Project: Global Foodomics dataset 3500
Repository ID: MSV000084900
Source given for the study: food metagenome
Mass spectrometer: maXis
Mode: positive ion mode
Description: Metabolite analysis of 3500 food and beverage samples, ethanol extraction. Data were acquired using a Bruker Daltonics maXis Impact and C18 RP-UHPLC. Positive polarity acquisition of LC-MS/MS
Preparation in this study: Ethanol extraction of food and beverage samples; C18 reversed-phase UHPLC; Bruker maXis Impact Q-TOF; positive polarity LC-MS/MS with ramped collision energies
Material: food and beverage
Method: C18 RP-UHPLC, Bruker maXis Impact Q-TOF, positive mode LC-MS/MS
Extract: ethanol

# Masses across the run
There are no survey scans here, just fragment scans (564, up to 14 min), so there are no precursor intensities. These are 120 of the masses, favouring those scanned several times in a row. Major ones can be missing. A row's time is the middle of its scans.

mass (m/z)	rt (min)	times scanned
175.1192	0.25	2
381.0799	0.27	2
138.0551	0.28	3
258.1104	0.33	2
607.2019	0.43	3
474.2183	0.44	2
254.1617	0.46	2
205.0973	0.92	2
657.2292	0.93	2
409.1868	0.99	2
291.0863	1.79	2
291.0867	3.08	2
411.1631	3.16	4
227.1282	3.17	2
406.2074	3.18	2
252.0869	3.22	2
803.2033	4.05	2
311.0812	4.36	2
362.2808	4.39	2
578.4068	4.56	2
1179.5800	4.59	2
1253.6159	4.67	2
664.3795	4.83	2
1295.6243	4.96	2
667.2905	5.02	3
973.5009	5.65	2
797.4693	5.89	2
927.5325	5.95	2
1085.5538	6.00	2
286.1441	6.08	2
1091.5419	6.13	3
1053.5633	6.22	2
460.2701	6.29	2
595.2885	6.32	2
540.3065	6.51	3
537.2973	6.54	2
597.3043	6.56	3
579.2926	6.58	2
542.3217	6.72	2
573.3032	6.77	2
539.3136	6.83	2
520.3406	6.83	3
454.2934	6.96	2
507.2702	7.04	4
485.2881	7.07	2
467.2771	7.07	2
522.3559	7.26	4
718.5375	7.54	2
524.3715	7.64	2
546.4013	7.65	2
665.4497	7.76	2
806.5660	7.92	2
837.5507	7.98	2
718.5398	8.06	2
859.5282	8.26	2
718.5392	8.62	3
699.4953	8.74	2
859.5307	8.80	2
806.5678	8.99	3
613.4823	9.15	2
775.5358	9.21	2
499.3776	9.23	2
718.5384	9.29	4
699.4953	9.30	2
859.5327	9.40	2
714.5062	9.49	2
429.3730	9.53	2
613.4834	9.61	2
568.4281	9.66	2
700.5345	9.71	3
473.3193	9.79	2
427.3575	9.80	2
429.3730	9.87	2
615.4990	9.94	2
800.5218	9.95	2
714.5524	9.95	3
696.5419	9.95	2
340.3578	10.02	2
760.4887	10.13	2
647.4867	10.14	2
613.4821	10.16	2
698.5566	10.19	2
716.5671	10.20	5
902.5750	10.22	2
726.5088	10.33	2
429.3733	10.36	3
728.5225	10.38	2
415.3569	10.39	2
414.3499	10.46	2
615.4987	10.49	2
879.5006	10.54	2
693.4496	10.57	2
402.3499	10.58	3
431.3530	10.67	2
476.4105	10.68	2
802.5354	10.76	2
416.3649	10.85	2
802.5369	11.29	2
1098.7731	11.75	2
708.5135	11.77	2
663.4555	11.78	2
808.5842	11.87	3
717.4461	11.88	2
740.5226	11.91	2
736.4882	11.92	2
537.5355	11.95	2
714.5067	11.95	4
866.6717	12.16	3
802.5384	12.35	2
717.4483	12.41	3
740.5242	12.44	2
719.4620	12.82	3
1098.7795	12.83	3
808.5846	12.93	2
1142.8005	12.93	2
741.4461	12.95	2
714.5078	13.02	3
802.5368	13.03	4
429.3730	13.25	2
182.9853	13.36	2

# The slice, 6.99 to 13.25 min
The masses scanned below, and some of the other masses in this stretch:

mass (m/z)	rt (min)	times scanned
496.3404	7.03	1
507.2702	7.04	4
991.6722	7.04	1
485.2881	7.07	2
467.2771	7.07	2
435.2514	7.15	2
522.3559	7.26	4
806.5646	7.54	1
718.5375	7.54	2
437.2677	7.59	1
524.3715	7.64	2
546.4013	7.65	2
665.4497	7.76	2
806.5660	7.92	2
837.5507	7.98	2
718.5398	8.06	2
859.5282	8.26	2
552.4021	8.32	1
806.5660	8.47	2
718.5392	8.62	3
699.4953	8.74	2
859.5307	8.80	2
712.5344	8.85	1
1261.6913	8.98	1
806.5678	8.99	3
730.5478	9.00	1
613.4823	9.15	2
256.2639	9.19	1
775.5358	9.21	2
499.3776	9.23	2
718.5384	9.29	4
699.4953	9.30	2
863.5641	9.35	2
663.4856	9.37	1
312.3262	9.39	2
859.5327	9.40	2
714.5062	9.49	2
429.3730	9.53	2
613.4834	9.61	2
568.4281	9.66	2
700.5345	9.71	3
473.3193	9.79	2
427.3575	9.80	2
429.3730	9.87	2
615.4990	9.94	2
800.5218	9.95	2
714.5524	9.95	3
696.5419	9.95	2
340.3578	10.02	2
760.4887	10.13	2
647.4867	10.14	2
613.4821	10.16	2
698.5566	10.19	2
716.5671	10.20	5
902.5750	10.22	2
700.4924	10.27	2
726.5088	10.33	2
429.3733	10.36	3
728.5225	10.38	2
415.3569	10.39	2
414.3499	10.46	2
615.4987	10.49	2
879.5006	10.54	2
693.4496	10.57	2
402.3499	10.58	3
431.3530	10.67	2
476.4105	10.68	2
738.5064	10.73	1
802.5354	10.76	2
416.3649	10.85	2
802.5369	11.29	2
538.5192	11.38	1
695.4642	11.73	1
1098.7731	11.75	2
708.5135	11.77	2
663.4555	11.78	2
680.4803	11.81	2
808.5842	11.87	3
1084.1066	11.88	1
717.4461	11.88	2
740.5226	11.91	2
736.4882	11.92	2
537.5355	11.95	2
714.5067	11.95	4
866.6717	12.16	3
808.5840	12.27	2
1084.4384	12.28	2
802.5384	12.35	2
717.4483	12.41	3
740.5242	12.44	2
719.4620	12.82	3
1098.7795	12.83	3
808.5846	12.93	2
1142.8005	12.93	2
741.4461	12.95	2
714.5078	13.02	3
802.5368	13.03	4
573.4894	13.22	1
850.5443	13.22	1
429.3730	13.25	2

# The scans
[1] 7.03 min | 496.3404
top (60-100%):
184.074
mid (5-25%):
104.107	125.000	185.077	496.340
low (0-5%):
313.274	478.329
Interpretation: Fragments are those of a lysophosphatidylcholine. Mass fits LPC 16:0, C24H50NO7P, as [M+H]+.
Peaks: 496.340 C24H51NO7P+ (precursor); 478.329 C24H49NO6P+; 313.274 C19H37O3+; 184.074 C5H15NO4P+; 125.000 C2H6O4P+; 104.107 C5H14NO+

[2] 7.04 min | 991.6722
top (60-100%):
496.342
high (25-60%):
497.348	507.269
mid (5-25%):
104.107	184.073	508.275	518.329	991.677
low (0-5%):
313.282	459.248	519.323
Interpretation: Appears at about the same time as scan 1, and the two masses fit one molecule, C24H50NO7P, as [M+H]+ there and [2M+H]+ here. A weak lead: LPC 16:0, C24H50NO7P, [2M+H]+. This ion alone may not settle the call. (p = 0.69).
Peaks: 991.677 C48H101N2O14P2+ (precursor); 518.329 C33H44NO4+; 184.073 C5H15NO4P+; 104.107 C5H14NO+

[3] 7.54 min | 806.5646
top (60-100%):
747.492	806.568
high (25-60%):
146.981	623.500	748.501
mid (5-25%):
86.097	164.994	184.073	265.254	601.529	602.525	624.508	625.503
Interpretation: Best ion formula, uncertain: C44H82NNaO8P+. (p = 0.74). Likely class: Glycerophospholipids.
Peaks: 806.568 C44H82NNaO8P+ (precursor); 748.501 C41H74NaO8P+•; 747.492 C41H73NaO8P+; 624.508 C35H72NNaO4P+; 265.254 C18H33O+; 86.097 C5H12N+

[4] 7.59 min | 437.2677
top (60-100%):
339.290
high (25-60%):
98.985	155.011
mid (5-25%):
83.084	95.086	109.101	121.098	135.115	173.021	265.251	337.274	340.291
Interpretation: Tentative: LPA 18:1 (C21H41O7P, [M+H]+). The chain is known only by its carbons and double bonds.
Peaks: 339.290 C21H39O3+; 173.021 C3H10O6P+; 155.011 C3H8O5P+; 109.101 C8H13+; 98.985 H4O4P+; 95.086 C7H11+

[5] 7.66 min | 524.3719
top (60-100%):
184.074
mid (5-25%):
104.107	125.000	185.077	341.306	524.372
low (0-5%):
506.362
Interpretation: Fragments are those of a lysophosphatidylcholine. Mass fits LPC 18:0, C26H54NO7P, as [M+H]+.
Peaks: 524.372 C26H55NO7P+ (precursor); 506.362 C26H53NO6P+; 341.306 C21H41O3+; 184.074 C5H15NO4P+; 125.000 C2H6O4P+; 104.107 C5H14NO+

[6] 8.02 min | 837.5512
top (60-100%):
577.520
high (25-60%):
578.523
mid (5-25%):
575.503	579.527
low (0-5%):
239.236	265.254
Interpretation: Likely formula C43H81O13P ([M+H]+, ion C43H82O13P+). (p = 0.99).
Peaks: 577.520 C37H69O4+; 575.503 C37H67O4+; 265.254 C18H33O+; 239.236 C16H31O+

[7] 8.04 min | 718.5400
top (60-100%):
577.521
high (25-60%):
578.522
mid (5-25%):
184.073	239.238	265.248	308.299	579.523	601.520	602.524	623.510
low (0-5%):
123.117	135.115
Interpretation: Ion formula C39H77NO8P+; adduct and structure open. (p = 1.00).
Peaks: 577.521 C37H69O4+; 239.238 C16H31O+; 184.073 C5H15NO4P+; 123.117 C9H15+

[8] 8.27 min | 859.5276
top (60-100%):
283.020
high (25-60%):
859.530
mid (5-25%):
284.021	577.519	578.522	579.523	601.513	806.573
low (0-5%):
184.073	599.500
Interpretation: Likely formula C43H81O13P ([M+Na]+, ion C43H81NaO13P+). (p = 0.96).
Peaks: 859.530 C43H81NaO13P+ (precursor); 599.500 C37H68NaO4+; 283.020 C6H13NaO9P+

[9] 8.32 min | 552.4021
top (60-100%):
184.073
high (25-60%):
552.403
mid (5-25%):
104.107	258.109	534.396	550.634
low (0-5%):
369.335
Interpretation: Fragments are those of a lysophosphatidylcholine. Mass fits LPC 20:0, C28H58NO7P, as [M+H]+.
Peaks: 552.403 C28H59NO7P+ (precursor); 369.335 C23H45O3+; 258.109 C8H21NO6P+; 184.073 C5H15NO4P+; 104.107 C5H14NO+

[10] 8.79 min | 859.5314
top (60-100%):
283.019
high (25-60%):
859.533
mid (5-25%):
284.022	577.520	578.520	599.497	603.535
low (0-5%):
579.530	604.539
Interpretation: Likely formula C43H81O13P ([M+Na]+, ion C43H81NaO13P+). (p = 0.97). Likely class: Glycerophospholipids.
Peaks: 859.533 C43H81NaO13P+ (precursor); 283.019 C6H13NaO9P+

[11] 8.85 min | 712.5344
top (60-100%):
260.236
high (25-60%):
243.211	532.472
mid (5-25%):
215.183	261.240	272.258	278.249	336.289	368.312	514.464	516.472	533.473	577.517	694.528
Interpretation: A weak lead: HexCer 34:3;O3, C40H73NO9, [M+H]+. (p = 0.57).
Peaks: 694.528 C40H72NO8+; 577.517 C37H69O4+; 532.472 C34H62NO3+; 514.464 C34H60NO2+; 336.289 C21H38NO2+; 278.249 C18H32NO+; 272.258 C16H34NO2+; 243.211 C18H27+

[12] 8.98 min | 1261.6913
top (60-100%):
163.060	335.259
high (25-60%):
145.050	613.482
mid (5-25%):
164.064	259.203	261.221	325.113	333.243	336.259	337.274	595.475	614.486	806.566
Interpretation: Unknown.

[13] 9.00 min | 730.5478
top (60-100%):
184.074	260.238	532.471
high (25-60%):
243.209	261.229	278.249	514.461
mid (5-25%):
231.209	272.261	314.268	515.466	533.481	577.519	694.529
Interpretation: Neutral losses: 2 H2O to 694.529.

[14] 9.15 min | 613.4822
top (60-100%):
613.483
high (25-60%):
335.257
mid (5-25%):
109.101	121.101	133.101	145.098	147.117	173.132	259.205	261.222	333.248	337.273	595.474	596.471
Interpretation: Likely formula C39H64O5 ([M+H]+, ion C39H65O5+). (p = 0.93). Likely class: Glycerolipids.
Peaks: 613.483 C39H65O5+ (precursor); 595.474 C39H63O4+; 337.273 C21H37O3+; 335.257 C21H35O3+; 261.222 C18H29O+; 259.205 C18H27O+; 173.132 C13H17+; 147.117 C11H15+; 133.101 C10H13+; 121.101 C9H13+; 109.101 C8H13+

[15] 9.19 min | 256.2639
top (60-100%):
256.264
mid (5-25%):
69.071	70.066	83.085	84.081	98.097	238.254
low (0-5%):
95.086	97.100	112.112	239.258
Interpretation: Likely formula C16H33NO ([M+H]+, ion C16H34NO+). (p = 0.99).
Peaks: 256.264 C16H34NO+ (precursor); 238.254 C16H32N+; 112.112 C7H14N+; 98.097 C6H12N+; 97.100 C7H13+; 95.086 C7H11+; 84.081 C5H10N+; 83.085 C6H11+; 70.066 C4H8N+; 69.071 C5H9+

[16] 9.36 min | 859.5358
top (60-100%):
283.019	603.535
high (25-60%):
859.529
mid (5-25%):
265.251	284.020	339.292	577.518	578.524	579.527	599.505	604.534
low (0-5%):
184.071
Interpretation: Best ion formula, uncertain: C43H81NaO13P+. (p = 0.54).
Peaks: 859.529 C43H81NaO13P+ (precursor); 599.505 C39H67O4+; 283.019 C6H13NaO9P+; 265.251 C16H34NaO+

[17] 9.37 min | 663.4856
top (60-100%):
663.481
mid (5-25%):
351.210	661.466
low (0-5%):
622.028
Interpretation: Best ion formula, uncertain: C37H68NaO8+. A better scan would help confirm this.

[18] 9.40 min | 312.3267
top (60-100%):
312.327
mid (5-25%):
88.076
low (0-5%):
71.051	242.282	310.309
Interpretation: Likely formula C20H41NO ([M+H]+, ion C20H42NO+). (p = 0.98).
Peaks: 312.327 C20H42NO+ (precursor); 88.076 C4H10NO+
Chance of each structure for C20H41NO [M+H]+: N-hexadecylbutanamide, CCCCCCCCCCCCCCCCNC(=O)CCC: 0.15; N-hexadecyl-2-methylpropanamide, CCCCCCCCCCCCCCCCNC(=O)C(C)C: 0.06; 4-hexadecylmorpholine, CCCCCCCCCCCCCCCCN1CCOCC1: 0.04; other: 0.75

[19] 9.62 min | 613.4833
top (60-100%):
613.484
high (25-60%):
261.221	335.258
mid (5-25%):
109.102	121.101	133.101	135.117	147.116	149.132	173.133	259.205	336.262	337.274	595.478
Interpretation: Likely formula C39H64O5 ([M+H]+, ion C39H65O5+). (p = 0.94). Likely class: Glycerolipids.
Peaks: 613.484 C39H65O5+ (precursor); 337.274 C21H37O3+; 335.258 C21H35O3+; 261.221 C18H29O+; 259.205 C18H27O+; 173.133 C13H17+; 149.132 C11H17+; 135.117 C10H15+; 133.101 C10H13+; 121.101 C9H13+; 109.102 C8H13+

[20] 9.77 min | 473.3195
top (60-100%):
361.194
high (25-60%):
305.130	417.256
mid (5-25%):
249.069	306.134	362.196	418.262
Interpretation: Likely formula C29H45O3P ([M+H]+, ion C29H46O3P+). (p = 0.94). Likely class: Benzene and substituted derivatives.
Peaks: 417.256 C25H38O3P+; 361.194 C21H30O3P+; 305.130 C17H22O3P+; 249.069 C13H14O3P+
Chance of each structure for C29H45O3P [M+H]+: CC(C)(C)c1ccc(OP(C)(=O)Oc2ccc(C(C)(C)C)cc2C(C)(C)C)c(C(C)(C)C)c1: 0.25; bis(2,4-ditert-butylphenyl) methyl phosphite, COP(Oc1ccc(C(C)(C)C)cc1C(C)(C)C)Oc1ccc(C(C)(C)C)cc1C(C)(C)C: 0.14; Cc1cc(C(C)(C)C)c(OP(O)Oc2ccc(C(C)(C)C)cc2C(C)(C)C)c(C(C)(C)C)c1: 0.11; other: 0.50

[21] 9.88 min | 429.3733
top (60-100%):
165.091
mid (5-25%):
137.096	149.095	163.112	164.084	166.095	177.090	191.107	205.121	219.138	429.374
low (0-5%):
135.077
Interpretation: Ion formula C29H49O2+; adduct and structure open. (p = 0.96).
Peaks: 429.374 C29H49O2+ (precursor); 219.138 C14H19O2+; 191.107 C12H15O2+; 165.091 C10H13O2+; 164.084 C10H12O2+•; 163.112 C11H15O+; 137.096 C9H13O+

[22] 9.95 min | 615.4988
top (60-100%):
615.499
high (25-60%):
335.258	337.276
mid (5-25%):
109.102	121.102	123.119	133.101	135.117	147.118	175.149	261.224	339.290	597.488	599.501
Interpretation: Best ion formula, uncertain: C39H67O5+.
Peaks: 615.499 C39H67O5+ (precursor); 597.488 C39H65O4+; 339.290 C21H39O3+; 337.276 C21H37O3+; 335.258 C21H35O3+; 175.149 C13H19+; 147.118 C11H15+; 135.117 C10H15+; 133.101 C10H13+; 121.102 C9H13+; 109.102 C8H13+

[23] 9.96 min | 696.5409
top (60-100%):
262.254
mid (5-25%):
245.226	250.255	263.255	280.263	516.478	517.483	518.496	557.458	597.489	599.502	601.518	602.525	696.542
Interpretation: Likely formula C40H73NO8 ([M+H]+, ion C40H74NO8+). (p = 0.96). Likely class: Sphingolipids.
Peaks: 696.542 C40H74NO8+ (precursor); 601.518 C39H69O4+; 599.502 C39H67O4+; 597.489 C39H65O4+; 518.496 C34H64NO2+; 516.478 C34H62NO2+; 280.263 C18H34NO+; 262.254 C18H32N+; 250.255 C17H32N+; 245.226 C18H29+

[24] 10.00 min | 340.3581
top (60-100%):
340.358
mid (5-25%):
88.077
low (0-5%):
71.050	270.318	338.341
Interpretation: Likely formula C22H45NO ([M+H]+, ion C22H46NO+). (p = 0.98).
Peaks: 340.358 C22H46NO+ (precursor); 88.077 C4H10NO+
Chance of each structure for C22H45NO [M+H]+: N-octadecylbutanamide, CCCCCCCCCCCCCCCCCCNC(=O)CCC: 0.35; 4-octadecylmorpholine, CCCCCCCCCCCCCCCCCCN1CCOCC1: 0.04; Docosanamide, CCCCCCCCCCCCCCCCCCCCCC(N)=O: 0.04; 2-methyl-N-octadecylpropanamide, CCCCCCCCCCCCCCCCCCNC(=O)C(C)C: 0.03; other: 0.54

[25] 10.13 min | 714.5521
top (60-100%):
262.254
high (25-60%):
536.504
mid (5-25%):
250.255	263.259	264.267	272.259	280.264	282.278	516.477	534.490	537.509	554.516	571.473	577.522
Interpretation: A weak lead: HexCer 34:2;O3, C40H75NO9, [M+H]+. (p = 0.53).
Peaks: 577.522 C37H69O4+; 571.473 C37H63O4+; 554.516 C34H68NO4+; 536.504 C34H66NO3+; 534.490 C34H64NO3+; 516.477 C34H62NO2+; 280.264 C18H34NO+; 272.259 C16H34NO2+; 262.254 C18H32N+

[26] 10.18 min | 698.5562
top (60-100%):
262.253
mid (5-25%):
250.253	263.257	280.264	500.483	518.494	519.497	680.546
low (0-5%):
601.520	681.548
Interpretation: Likely formula C40H75NO8 ([M+H]+, ion C40H76NO8+). (p = 0.99). Likely class: Sphingolipids.
Peaks: 680.546 C40H74NO7+; 601.520 C39H69O4+; 518.494 C34H64NO2+; 500.483 C34H62NO+; 280.264 C18H34NO+; 262.253 C18H32N+; 250.253 C17H32N+

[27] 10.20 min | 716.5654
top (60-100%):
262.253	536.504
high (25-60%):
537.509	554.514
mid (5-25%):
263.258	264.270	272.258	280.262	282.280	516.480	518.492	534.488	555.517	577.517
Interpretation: Likely formula C40H77NO9 ([M+H]+, ion C40H78NO9+). (p = 0.93). Likely class: Sphingolipids.
Peaks: 577.517 C37H69O4+; 555.517 C38H67O2+; 554.514 C34H68NO4+; 536.504 C34H66NO3+; 534.488 C34H64NO3+; 518.492 C34H64NO2+; 282.280 C18H36NO+; 272.258 C16H34NO2+; 264.270 C18H34N+; 262.253 C18H32N+

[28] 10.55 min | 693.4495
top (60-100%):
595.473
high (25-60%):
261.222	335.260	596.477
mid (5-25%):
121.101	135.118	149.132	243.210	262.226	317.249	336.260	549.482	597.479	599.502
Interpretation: Probably PA 36:6, C39H65O8P, as [M+H]+. (p = 0.74).
Peaks: 595.473 C39H63O4+; 335.260 C21H35O3+; 317.249 C21H33O2+; 261.222 C18H29O+; 243.210 C18H27+; 135.118 C10H15+; 121.101 C9H13+

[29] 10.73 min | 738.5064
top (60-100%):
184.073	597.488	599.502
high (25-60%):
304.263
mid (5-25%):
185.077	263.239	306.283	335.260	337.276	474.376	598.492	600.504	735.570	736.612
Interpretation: Ion formula C41H73NO8P+; adduct and structure open. (p = 1.00). Likely class: Glycerophospholipids.
Peaks: 599.502 C39H67O4+; 597.488 C39H65O4+; 337.276 C21H37O3+; 335.260 C21H35O3+; 304.263 C20H34NO+; 184.073 C5H15NO4P+

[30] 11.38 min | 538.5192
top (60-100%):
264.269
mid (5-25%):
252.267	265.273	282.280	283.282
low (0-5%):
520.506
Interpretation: [M+H]+ of Cer 18:1;O2/16:0, C34H67NO3 (rule-based lipid annotation).
Peaks: 282.280 C18H36NO+; 264.269 C18H34N+

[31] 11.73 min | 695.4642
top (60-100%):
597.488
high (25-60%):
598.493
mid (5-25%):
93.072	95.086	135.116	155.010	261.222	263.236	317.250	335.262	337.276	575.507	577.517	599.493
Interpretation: Probably PA 36:5, C39H67O8P, as [M+H]+. This ion alone may not settle the call. (p = 0.78).
Peaks: 598.493 C39H66O4+•; 597.488 C39H65O4+; 575.507 C37H67O4+; 263.236 C18H31O+; 261.222 C18H29O+; 155.010 C3H8O5P+; 135.116 C10H15+; 95.086 C7H11+

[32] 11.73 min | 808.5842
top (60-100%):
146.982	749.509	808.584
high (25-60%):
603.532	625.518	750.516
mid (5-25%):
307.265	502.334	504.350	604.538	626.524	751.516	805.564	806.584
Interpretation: Ion formula C44H84NNaO8P+; adduct and structure open. (p = 0.95).
Peaks: 808.584 C44H84NNaO8P+ (precursor); 750.516 C41H76NaO8P+•; 749.509 C41H75NaO8P+; 603.532 C37H72NaO4+; 307.265 C20H35O2+; 146.982 C2H5NaO4P+

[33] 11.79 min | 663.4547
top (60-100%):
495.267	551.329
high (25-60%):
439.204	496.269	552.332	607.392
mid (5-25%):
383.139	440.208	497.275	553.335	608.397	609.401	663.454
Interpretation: [M+H]+ of Tris(2,4-di-tert-butylphenyl)phosphate (C42H63O4P); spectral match. CC(C)(C)c1ccc(OP(=O)(Oc2ccc(C(C)(C)C)cc2C(C)(C)C)Oc2ccc(C(C)(C)C)cc2C(C)(C)C)c(C(C)(C)C)c1.
Peaks: 663.454 C42H64O4P+ (precursor); 607.392 C38H56O4P+; 551.329 C34H48O4P+; 495.267 C30H40O4P+; 439.204 C26H32O4P+

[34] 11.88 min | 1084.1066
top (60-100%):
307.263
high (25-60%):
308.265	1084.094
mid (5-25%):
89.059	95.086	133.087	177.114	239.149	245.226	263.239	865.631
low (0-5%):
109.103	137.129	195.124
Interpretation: By mass alone: 133.087 C6H13O3+, 95.086 C7H11+.

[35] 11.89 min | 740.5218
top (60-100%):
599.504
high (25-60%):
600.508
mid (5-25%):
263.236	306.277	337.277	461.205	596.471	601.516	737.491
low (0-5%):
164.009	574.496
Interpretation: PE 36:4, C41H74NO8P, [M+H]+; phosphatidylethanolamine by its class-specific fragments. Sum composition; the individual chains are not resolved.
Peaks: 599.504 C39H67O4+; 596.471 C38H62NO4+; 263.236 C18H31O+

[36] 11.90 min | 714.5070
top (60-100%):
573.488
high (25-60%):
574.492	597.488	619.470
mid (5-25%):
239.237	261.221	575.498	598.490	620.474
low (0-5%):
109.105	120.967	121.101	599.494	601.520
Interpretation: PE 34:3, C39H72NO8P, [M+H]+; phosphatidylethanolamine by its class-specific fragments.
Peaks: 619.470 C34H68O7P+; 573.488 C37H65O4+; 261.221 C18H29O+; 239.237 C16H31O+; 121.101 C9H13+

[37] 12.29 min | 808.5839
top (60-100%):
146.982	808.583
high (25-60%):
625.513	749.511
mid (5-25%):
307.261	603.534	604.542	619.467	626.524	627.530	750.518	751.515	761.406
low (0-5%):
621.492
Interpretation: Ion formula C44H84NNaO8P+; adduct and structure open. (p = 0.95).
Peaks: 808.583 C44H84NNaO8P+ (precursor); 750.518 C41H76NaO8P+•; 749.511 C41H75NaO8P+; 626.524 C35H74NNaO4P+; 621.492 C41H65O4+; 307.261 C18H36NaO2+; 146.982 C2H5NaO4P+

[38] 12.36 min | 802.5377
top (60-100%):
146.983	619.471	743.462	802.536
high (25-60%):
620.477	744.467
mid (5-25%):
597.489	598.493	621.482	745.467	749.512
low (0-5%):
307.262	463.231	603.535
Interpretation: Ion formula C44H78NNaO8P+; adduct and structure open. (p = 0.98).
Peaks: 802.536 C44H78NNaO8P+ (precursor); 743.462 C41H69NaO8P+; 307.262 C18H36NaO2+

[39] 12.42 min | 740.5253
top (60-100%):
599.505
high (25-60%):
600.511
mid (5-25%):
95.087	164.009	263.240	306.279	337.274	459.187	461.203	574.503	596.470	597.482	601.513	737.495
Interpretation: PE 36:4, C41H74NO8P, [M+H]+; phosphatidylethanolamine by its class-specific fragments. Sum composition; the individual chains are not resolved.
Peaks: 599.505 C39H67O4+; 596.470 C38H62NO4+; 337.274 C21H37O3+; 306.279 C20H36NO+; 95.087 C7H11+

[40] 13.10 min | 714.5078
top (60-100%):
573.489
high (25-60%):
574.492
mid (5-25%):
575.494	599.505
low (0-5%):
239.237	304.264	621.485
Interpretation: phosphatidylethanolamine; PE 34:3; C39H72NO8P; [M+H]+.
Peaks: 621.485 C34H70O7P+; 573.489 C37H65O4+; 304.264 C20H34NO+; 239.237 C16H31O+

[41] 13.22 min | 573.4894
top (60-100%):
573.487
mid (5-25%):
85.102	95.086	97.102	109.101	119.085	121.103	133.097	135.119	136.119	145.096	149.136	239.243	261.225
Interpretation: Best ion formula, uncertain: C37H65O4+.

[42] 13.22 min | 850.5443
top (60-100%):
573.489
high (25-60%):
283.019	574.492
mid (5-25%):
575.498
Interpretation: Best ion formula, uncertain: C43H81NO13P+. (p = 0.80).
Peaks: 573.489 C37H65O4+

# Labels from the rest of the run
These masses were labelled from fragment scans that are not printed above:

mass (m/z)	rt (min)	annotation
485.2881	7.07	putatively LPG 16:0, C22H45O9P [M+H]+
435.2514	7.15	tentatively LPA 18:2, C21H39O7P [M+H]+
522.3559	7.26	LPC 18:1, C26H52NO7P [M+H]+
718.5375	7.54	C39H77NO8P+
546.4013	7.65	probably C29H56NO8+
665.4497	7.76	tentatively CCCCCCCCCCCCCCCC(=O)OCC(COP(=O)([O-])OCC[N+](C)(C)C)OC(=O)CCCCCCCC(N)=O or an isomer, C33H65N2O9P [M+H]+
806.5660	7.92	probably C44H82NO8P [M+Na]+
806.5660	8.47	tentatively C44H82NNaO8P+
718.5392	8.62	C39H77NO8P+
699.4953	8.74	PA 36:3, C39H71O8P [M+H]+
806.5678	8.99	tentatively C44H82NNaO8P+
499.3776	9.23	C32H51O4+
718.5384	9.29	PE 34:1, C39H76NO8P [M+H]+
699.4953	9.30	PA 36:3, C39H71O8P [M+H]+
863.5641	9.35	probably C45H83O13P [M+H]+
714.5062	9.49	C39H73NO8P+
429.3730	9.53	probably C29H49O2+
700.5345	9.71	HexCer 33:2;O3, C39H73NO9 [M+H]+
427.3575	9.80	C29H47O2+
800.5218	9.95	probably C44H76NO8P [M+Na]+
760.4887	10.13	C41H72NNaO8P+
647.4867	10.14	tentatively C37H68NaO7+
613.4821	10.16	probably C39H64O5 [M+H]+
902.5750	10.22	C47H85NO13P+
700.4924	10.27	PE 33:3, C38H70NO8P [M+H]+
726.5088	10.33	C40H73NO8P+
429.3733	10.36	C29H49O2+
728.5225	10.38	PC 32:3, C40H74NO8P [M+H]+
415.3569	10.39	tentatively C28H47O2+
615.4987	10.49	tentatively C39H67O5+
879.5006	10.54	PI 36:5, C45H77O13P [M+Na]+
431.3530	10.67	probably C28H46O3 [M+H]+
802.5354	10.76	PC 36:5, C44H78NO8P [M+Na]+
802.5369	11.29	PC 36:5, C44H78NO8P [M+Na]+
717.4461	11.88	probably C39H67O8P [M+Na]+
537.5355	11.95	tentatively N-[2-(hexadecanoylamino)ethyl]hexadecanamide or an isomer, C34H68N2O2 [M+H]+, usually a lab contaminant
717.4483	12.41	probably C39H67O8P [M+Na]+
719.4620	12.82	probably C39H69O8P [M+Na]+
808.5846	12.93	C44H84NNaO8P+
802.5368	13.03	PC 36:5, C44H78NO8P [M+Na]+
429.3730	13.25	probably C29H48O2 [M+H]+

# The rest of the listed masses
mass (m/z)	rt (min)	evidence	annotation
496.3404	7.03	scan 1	LPC 16:0, C24H50NO7P [M+H]+
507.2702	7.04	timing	probably [M+Na]+ of the molecule that gives 485.2881 (putatively LPG 16:0)
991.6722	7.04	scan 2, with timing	probably [2M+H]+ of the molecule that gives 496.3404 (LPC 16:0)
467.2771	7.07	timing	probably [M+H-H2O]+ of the molecule that gives 485.2881 (putatively LPG 16:0)
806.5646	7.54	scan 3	tentatively C44H82NNaO8P+
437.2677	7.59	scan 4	tentatively LPA 18:1 or an isomer, C21H41O7P [M+H]+
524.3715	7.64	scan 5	LPC 18:0, C26H54NO7P [M+H]+
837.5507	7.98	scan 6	probably C43H81O13P [M+H]+
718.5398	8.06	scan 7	C39H77NO8P+
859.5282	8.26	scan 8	probably C43H81O13P [M+Na]+
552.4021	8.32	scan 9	LPC 20:0, C28H58NO7P [M+H]+
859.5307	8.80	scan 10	probably C43H81O13P [M+Na]+
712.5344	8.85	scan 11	tentatively HexCer 34:3;O3, C40H73NO9 [M+H]+
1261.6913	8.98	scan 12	not assigned
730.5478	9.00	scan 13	not assigned
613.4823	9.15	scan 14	probably C39H64O5 [M+H]+
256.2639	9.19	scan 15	probably C16H33NO [M+H]+
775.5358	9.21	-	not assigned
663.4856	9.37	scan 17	tentatively C37H68NaO8+
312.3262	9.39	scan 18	probably C20H41NO [M+H]+
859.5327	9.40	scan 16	tentatively C43H81NaO13P+
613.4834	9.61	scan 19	probably C39H64O5 [M+H]+
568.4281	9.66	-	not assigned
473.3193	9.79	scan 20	probably C29H45O3P [M+H]+
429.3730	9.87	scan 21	C29H49O2+
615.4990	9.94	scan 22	tentatively C39H67O5+
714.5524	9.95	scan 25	tentatively HexCer 34:2;O3, C40H75NO9 [M+H]+
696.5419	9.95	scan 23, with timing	probably [M+H-H2O]+ of the molecule that gives 714.5524 (tentatively HexCer 34:2;O3)
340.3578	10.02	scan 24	probably C22H45NO [M+H]+
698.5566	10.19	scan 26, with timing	probably [M+H-H2O]+ of the molecule that gives 716.5671 (C40H77NO9)
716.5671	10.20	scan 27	probably C40H77NO9 [M+H]+
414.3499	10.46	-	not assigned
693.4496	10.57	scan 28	likely PA 36:6, C39H65O8P [M+H]+
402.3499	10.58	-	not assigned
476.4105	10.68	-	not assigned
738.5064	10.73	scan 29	C41H73NO8P+
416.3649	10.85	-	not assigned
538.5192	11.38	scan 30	Cer 18:1;O2/16:0, C34H67NO3 [M+H]+
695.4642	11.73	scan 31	likely PA 36:5, C39H67O8P [M+H]+
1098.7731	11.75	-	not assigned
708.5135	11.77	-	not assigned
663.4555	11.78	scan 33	putatively Tris(2,4-di-tert-butylphenyl)phosphate, C42H63O4P [M+H]+, usually a lab contaminant
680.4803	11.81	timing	probably [M+NH4]+ of the molecule that gives 663.4555 (putatively Tris(2,4-di-tert-butylphenyl)phosphate), usually a lab contaminant
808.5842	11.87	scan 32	C44H84NNaO8P+
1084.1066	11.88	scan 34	not assigned
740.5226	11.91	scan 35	PE 36:4, C41H74NO8P [M+H]+
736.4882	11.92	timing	probably [M+Na]+ of the molecule that gives 714.5067 (PE 34:3)
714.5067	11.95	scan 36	PE 34:3, C39H72NO8P [M+H]+
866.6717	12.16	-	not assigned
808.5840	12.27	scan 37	C44H84NNaO8P+
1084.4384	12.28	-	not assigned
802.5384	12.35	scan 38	C44H78NNaO8P+
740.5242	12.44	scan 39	PE 36:4, C41H74NO8P [M+H]+
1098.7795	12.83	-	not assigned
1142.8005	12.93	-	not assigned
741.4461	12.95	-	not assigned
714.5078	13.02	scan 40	PE 34:3, C39H72NO8P [M+H]+
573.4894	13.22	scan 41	tentatively C37H65O4+
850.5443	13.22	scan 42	tentatively C43H81NO13P+

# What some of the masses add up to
- At 7.03 min, 2 masses probably come from one molecule, LPC 16:0 (C24H50NO7P): 496.3404 [M+H]+ and 991.6722 [2M+H]+.
- At 7.07 min, 3 masses probably come from one molecule, putatively LPG 16:0 (C22H45O9P): 485.2881 [M+H]+, 507.2702 [M+Na]+ and 467.2771 [M+H-H2O]+.
- At 9.95 min, 2 masses probably come from one molecule, tentatively HexCer 34:2;O3 (C40H75NO9): 714.5524 [M+H]+ and 696.5419 [M+H-H2O]+.
- At 10.20 min, 2 masses probably come from one molecule, C40H77NO9: 716.5671 [M+H]+ and 698.5566 [M+H-H2O]+.
- At 11.78 min, 2 masses probably come from one molecule, putatively Tris(2,4-di-tert-butylphenyl)phosphate (C42H63O4P), usually a lab contaminant: 663.4555 [M+H]+ and 680.4803 [M+NH4]+.
- At 11.95 min, 2 masses probably come from one molecule, PE 34:3 (C39H72NO8P): 714.5067 [M+H]+ and 736.4882 [M+Na]+.